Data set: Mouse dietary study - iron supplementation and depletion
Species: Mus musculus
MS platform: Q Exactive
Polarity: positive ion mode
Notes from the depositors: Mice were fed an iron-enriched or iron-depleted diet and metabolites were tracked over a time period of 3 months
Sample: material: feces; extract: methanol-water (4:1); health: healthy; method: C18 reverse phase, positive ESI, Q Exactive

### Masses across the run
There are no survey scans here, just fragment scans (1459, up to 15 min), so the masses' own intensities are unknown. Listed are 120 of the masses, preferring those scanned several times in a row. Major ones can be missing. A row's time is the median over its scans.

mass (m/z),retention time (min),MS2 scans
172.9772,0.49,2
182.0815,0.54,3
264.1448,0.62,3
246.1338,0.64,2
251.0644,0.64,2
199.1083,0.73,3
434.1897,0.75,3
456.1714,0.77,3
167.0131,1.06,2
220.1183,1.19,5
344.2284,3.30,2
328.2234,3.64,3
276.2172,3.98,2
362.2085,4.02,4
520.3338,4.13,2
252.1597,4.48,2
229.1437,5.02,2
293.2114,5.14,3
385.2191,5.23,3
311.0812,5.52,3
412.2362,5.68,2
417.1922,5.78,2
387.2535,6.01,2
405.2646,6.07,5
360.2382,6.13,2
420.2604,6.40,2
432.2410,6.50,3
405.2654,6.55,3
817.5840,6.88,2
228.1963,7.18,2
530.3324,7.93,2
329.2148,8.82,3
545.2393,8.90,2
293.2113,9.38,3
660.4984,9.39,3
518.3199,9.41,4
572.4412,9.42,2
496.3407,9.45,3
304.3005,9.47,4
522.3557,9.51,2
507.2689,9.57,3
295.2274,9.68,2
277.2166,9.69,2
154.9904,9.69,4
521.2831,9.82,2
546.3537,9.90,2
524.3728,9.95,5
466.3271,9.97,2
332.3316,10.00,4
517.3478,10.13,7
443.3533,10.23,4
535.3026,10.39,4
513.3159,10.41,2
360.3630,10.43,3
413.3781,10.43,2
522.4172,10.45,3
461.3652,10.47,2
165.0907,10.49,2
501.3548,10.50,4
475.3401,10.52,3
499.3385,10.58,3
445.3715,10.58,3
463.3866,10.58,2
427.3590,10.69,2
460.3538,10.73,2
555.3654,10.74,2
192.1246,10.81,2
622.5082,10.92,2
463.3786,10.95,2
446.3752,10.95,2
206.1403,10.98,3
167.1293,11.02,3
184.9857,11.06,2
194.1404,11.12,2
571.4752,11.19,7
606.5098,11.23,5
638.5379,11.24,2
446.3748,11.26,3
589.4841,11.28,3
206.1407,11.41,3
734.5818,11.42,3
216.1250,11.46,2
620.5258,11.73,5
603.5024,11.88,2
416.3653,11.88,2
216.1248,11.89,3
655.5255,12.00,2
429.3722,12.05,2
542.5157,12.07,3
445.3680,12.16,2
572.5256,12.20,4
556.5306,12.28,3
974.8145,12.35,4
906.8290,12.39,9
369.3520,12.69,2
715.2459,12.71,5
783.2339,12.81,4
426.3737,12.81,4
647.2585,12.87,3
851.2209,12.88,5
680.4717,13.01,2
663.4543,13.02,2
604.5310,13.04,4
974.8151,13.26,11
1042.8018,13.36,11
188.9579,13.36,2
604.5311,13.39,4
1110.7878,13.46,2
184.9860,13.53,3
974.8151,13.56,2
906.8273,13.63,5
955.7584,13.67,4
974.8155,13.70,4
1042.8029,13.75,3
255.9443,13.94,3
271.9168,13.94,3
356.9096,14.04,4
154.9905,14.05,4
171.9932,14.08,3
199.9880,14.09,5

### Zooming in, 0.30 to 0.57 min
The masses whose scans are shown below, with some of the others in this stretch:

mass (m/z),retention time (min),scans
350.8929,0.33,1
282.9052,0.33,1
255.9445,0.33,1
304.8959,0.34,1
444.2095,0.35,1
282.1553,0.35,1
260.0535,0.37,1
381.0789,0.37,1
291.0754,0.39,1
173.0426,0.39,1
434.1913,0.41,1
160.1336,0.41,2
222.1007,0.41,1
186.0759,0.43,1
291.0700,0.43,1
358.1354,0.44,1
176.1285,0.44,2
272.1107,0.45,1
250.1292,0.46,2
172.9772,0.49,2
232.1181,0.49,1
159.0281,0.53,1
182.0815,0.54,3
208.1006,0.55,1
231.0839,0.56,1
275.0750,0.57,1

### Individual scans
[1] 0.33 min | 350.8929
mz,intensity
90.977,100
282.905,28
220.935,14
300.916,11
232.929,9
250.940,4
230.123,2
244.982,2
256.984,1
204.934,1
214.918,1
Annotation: Likely inorganic or metal-containing ion.

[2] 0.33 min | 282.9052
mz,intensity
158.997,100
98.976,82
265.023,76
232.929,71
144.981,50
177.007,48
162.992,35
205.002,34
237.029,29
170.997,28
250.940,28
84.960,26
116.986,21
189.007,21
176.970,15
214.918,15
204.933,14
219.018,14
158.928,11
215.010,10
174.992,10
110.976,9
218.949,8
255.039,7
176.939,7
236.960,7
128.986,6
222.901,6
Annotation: Likely inorganic or metal-containing ion. This scan alone may not settle the call.

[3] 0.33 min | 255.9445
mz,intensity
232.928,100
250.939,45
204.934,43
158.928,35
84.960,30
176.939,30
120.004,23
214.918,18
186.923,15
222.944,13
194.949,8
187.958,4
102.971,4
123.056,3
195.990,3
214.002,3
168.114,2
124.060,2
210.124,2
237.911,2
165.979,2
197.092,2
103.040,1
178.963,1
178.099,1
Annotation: Likely inorganic or metal-containing ion.

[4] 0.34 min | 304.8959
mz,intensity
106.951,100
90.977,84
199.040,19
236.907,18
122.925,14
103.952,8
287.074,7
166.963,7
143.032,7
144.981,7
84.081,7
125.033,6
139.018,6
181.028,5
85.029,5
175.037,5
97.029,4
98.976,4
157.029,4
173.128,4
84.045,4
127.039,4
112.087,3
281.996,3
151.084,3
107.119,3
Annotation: Likely inorganic or metal-containing ion.

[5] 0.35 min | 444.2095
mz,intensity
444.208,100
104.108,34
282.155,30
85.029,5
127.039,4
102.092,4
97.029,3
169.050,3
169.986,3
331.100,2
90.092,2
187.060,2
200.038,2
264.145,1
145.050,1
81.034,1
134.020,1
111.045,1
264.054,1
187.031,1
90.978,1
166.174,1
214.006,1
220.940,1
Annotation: Composition C17H34NO12+; not identified further.
Peak formulas, by exact mass:
- m/z 81.034 C5H5O+
- m/z 85.029 C4H5O2+
- m/z 90.092 C4H12NO+
- m/z 97.029 C5H5O2+
- m/z 102.092 C5H12NO+
- m/z 104.108 C5H14NO+
- m/z 127.039 C6H7O3+
- m/z 145.050 C6H9O4+
- m/z 169.050 C8H9O4+
- m/z 187.060 C8H11O5+
- m/z 264.145 C11H22NO6+
- m/z 282.155 C11H24NO7+
- m/z 444.208 precursor
Candidates for C17H34NO12 [M]+, with the chance of each:
- C[N+](C)(C)CCOOCC1OC(OC2(CO)OC(CO)C(O)C2O)C(O)C(O)C1O, p=11%
- none of these, p=89%

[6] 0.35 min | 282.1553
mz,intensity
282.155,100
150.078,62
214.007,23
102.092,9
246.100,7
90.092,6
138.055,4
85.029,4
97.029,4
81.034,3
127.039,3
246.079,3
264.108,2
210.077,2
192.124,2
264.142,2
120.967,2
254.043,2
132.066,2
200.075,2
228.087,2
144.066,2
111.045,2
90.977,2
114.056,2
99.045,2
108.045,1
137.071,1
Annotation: Ion formula probably C11H24NO7+. This ion alone may not settle the call.

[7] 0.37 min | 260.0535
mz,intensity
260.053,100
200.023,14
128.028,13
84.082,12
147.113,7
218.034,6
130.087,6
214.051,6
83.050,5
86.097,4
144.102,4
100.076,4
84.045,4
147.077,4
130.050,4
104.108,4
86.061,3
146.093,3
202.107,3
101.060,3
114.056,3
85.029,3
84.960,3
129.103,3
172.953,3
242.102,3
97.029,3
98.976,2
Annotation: Ion formula probably C8H15KNO6+. This ion alone may not settle the call.

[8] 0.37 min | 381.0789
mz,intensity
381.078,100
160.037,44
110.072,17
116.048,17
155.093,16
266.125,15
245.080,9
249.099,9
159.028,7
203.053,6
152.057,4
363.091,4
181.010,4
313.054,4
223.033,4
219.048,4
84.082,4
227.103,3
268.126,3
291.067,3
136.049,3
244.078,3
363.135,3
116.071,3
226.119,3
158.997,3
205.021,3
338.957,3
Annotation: By mass alone: 155.093 C6H11N4O+, 116.071 C5H10NO2+, 110.072 C5H8N3+, 84.082 C5H10N+. Often a marker: 110.072 (histidine immonium); isomers are possible. Formula: undetermined. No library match.

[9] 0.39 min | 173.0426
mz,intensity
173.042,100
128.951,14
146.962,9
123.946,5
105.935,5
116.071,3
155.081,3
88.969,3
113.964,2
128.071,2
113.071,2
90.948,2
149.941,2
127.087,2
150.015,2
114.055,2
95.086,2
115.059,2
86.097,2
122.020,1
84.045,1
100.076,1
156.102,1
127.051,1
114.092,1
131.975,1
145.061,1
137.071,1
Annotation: By mass alone: 127.051 C5H7N2O2+. Formula: undetermined. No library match.

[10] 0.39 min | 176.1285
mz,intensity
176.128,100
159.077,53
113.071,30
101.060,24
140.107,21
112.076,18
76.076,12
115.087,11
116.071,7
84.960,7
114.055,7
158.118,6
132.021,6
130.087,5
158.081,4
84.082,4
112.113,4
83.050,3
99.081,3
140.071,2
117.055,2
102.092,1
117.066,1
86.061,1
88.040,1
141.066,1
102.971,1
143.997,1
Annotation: C8H18NO3+; most likely C8H17NO3 as [M+H]+. No structure assigned.

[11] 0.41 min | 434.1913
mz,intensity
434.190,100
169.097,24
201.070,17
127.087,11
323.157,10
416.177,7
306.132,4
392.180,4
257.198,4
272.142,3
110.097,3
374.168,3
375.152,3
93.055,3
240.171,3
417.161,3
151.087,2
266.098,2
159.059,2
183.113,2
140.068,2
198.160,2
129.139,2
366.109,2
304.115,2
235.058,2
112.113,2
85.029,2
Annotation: C17H32N5O4S2+; most likely C17H31N5O4S2 as [M+H]+. No structure assigned. Likely class: Carboxylic acids and derivatives.
Peak formulas, by exact mass:
- m/z 85.029 C4H5O2+
- m/z 93.055 C3H9O3+
- m/z 110.097 C7H12N+
- m/z 112.113 C7H14N+
- m/z 127.087 C6H11N2O+
- m/z 129.139 C7H17N2+
- m/z 151.087 C8H11N2O+
- m/z 159.059 C6H11N2OS+
- m/z 169.097 C8H13N2O2+
- m/z 183.113 C9H15N2O2+
- m/z 198.160 C10H20N3O+
- m/z 240.171 C12H22N3O2+
- m/z 257.198 C12H25N4O2+
- m/z 304.115 C12H22N3O2S2+
- m/z 306.132 C12H24N3O2S2+
- m/z 323.157 C12H27N4O2S2+
- m/z 374.168 C15H28N5O2S2+
- m/z 375.152 C15H27N4O3S2+
- m/z 392.180 C15H30N5O3S2+
- m/z 434.190 precursor

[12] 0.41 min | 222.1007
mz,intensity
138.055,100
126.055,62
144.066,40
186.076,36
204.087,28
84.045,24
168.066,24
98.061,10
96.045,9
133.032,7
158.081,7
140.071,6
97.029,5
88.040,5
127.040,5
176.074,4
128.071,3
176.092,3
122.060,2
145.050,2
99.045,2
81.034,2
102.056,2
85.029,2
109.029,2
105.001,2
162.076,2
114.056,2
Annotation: By mass alone: 98.061 C5H8NO+, 88.040 C3H6NO2+, 84.045 C4H6NO+. Often a marker: 84.045 (glutamate or glutamine fragment); isomers are possible. Formula: undetermined. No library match.

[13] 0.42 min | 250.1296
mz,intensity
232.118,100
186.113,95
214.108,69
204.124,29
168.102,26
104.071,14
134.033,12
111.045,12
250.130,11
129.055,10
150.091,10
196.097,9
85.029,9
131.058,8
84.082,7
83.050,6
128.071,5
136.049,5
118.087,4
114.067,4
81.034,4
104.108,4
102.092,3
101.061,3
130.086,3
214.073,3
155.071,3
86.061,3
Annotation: C10H20NO6+; most likely C10H19NO6 as [M+H]+. No structure assigned. Likely class: Carboxylic acids and derivatives.
Peak formulas, by exact mass:
- m/z 83.050 C5H7O+
- m/z 84.082 C5H10N+
- m/z 85.029 C4H5O2+
- m/z 104.071 C4H10NO2+
- m/z 111.045 C6H7O2+
- m/z 118.087 C5H12NO2+
- m/z 128.071 C6H10NO2+
- m/z 129.055 C6H9O3+
- m/z 150.091 C9H12NO+
- m/z 168.102 C9H14NO2+
- m/z 186.113 C9H16NO3+
- m/z 196.097 C10H14NO3+
- m/z 204.124 C9H18NO4+
- m/z 214.108 C10H16NO4+
- m/z 232.118 C10H18NO5+
- m/z 250.130 precursor
Candidates for C10H19NO6 [M+H]+, with the chance of each:
- CC(C)C(NCC1(O)OCC(O)C1O)C(=O)O (in silico), p=14%
- CC(C)C(NCC(=O)C(O)C(O)CO)C(=O)O, p=13%
- O=C(O)CCCCNCC1(O)OCC(O)C1O, p=4%
- none of these, p=69%

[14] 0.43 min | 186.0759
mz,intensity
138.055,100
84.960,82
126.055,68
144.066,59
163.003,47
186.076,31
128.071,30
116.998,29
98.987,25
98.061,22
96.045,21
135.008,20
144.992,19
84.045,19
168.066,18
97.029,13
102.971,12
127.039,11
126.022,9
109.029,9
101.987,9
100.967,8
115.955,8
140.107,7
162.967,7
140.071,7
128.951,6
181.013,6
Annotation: Composition C8H12NO4+; not identified further. Possibly formed in the source.
Peak formulas, by exact mass:
- m/z 84.045 C4H6NO+
- m/z 96.045 C5H6NO+
- m/z 97.029 C5H5O2+
- m/z 98.061 C5H8NO+
- m/z 109.029 C6H5O2+
- m/z 126.055 C6H8NO2+
- m/z 127.039 C6H7O3+
- m/z 128.071 C6H10NO2+
- m/z 138.055 C7H8NO2+
- m/z 140.071 C7H10NO2+
- m/z 144.066 C6H10NO3+
- m/z 168.066 C8H10NO3+
- m/z 186.076 precursor

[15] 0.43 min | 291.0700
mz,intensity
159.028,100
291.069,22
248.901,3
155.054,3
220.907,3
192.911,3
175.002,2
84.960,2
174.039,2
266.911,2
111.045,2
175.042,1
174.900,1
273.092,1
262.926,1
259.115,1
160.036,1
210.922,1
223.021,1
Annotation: [M+Na]+ of C10H12N4O5, probably Inosine, O=c1nc[nH]c2c1ncn2C1OC(CO)C(O)C1O. Likely class: Purine nucleosides.
Peak formulas, by exact mass:
- m/z 159.028 C5H4N4NaO+
- m/z 291.069 precursor
Candidates for C10H12N4O5 [M+Na]+, with the chance of each:
- Inosine, O=c1nc[nH]c2c1ncn2C1OC(CO)C(O)C1O, p=77%
- O=C1N=CN=C2C1C=NN2C1OC(CO)C(O)C1O, p=4%
- none of these, p=19%

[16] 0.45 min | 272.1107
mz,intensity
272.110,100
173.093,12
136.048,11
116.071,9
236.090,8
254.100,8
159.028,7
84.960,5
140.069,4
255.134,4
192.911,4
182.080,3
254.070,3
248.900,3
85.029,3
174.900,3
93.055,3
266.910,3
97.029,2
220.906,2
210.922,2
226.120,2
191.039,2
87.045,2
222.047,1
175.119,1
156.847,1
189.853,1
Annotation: Appears at about the same time as scan 13, and together they fit one molecule, C10H19NO6, as [M+H]+ there and [M+Na]+ here. That would make the ion C10H19NNaO6+.

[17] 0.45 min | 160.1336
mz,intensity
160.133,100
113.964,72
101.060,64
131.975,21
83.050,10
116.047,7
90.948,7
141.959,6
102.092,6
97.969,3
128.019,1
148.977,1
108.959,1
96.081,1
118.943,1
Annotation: Ion formula probably C8H18NO2+.

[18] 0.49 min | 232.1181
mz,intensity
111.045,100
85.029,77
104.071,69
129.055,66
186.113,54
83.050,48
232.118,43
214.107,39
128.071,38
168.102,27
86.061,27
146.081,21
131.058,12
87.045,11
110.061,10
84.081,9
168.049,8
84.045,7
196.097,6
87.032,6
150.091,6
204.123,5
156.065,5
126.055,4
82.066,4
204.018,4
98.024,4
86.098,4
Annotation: Appears at about the same time as scan 13, and the two masses fit one molecule, C10H19NO6, as [M+H]+ there and [M+H-H2O]+ here. So this ion is probably C10H18NO5+.
Peak formulas, by exact mass:
- m/z 82.066 C5H8N+
- m/z 83.050 C5H7O+
- m/z 84.045 C4H6NO+
- m/z 84.081 C5H10N+
- m/z 85.029 C4H5O2+
- m/z 86.061 C4H8NO+
- m/z 86.098 C5H12N+
- m/z 87.045 C4H7O2+
- m/z 98.024 C4H4NO2+
- m/z 104.071 C4H10NO2+
- m/z 110.061 C6H8NO+
- m/z 111.045 C6H7O2+
- m/z 126.055 C6H8NO2+
- m/z 128.071 C6H10NO2+
- m/z 129.055 C6H9O3+
- m/z 146.081 C6H12NO3+
- m/z 150.091 C9H12NO+
- m/z 168.102 C9H14NO2+
- m/z 186.113 C9H16NO3+
- m/z 196.097 C10H14NO3+
- m/z 204.123 C9H18NO4+
- m/z 214.107 C10H16NO4+
- m/z 232.118 precursor

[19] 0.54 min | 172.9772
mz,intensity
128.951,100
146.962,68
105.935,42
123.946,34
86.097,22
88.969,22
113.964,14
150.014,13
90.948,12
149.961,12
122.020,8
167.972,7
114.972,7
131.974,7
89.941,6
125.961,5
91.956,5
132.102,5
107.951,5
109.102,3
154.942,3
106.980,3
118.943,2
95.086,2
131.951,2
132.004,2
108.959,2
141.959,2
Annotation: Likely inorganic or metal-containing ion.

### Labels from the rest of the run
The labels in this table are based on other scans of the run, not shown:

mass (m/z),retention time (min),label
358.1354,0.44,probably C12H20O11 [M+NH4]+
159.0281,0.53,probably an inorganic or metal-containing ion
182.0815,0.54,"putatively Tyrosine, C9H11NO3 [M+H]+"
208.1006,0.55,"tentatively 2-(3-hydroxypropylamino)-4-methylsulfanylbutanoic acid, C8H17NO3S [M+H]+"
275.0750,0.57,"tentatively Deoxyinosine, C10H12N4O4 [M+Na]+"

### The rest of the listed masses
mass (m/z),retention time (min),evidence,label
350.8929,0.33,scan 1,probably an inorganic or metal-containing ion
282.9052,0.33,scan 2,probably an inorganic or metal-containing ion
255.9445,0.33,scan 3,probably an inorganic or metal-containing ion
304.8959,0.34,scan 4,probably an inorganic or metal-containing ion
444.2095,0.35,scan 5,C17H34NO12+
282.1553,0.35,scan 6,tentatively C11H24NO7+
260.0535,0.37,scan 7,tentatively C8H15KNO6+
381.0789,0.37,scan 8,no label
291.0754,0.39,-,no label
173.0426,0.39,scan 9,no label
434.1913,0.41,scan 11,probably C17H31N5O4S2 [M+H]+
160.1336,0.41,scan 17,tentatively C8H18NO2+
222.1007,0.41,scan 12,no label
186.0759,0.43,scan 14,C8H12NO4+
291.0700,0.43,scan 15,"likely Inosine, C10H12N4O5 [M+Na]+"
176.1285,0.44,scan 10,probably C8H17NO3 [M+H]+
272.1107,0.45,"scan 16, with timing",probably [M+Na]+ of the molecule that gives 250.1292 (C10H19NO6)
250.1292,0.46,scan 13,probably C10H19NO6 [M+H]+
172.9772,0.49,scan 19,probably an inorganic or metal-containing ion
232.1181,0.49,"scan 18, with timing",probably [M+H-H2O]+ of the molecule that gives 250.1292 (C10H19NO6)
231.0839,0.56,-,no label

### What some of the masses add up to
- At 0.46 min, 3 masses probably come from one molecule, C10H19NO6: 250.1292 [M+H]+, 272.1107 [M+Na]+ and 232.1181 [M+H-H2O]+.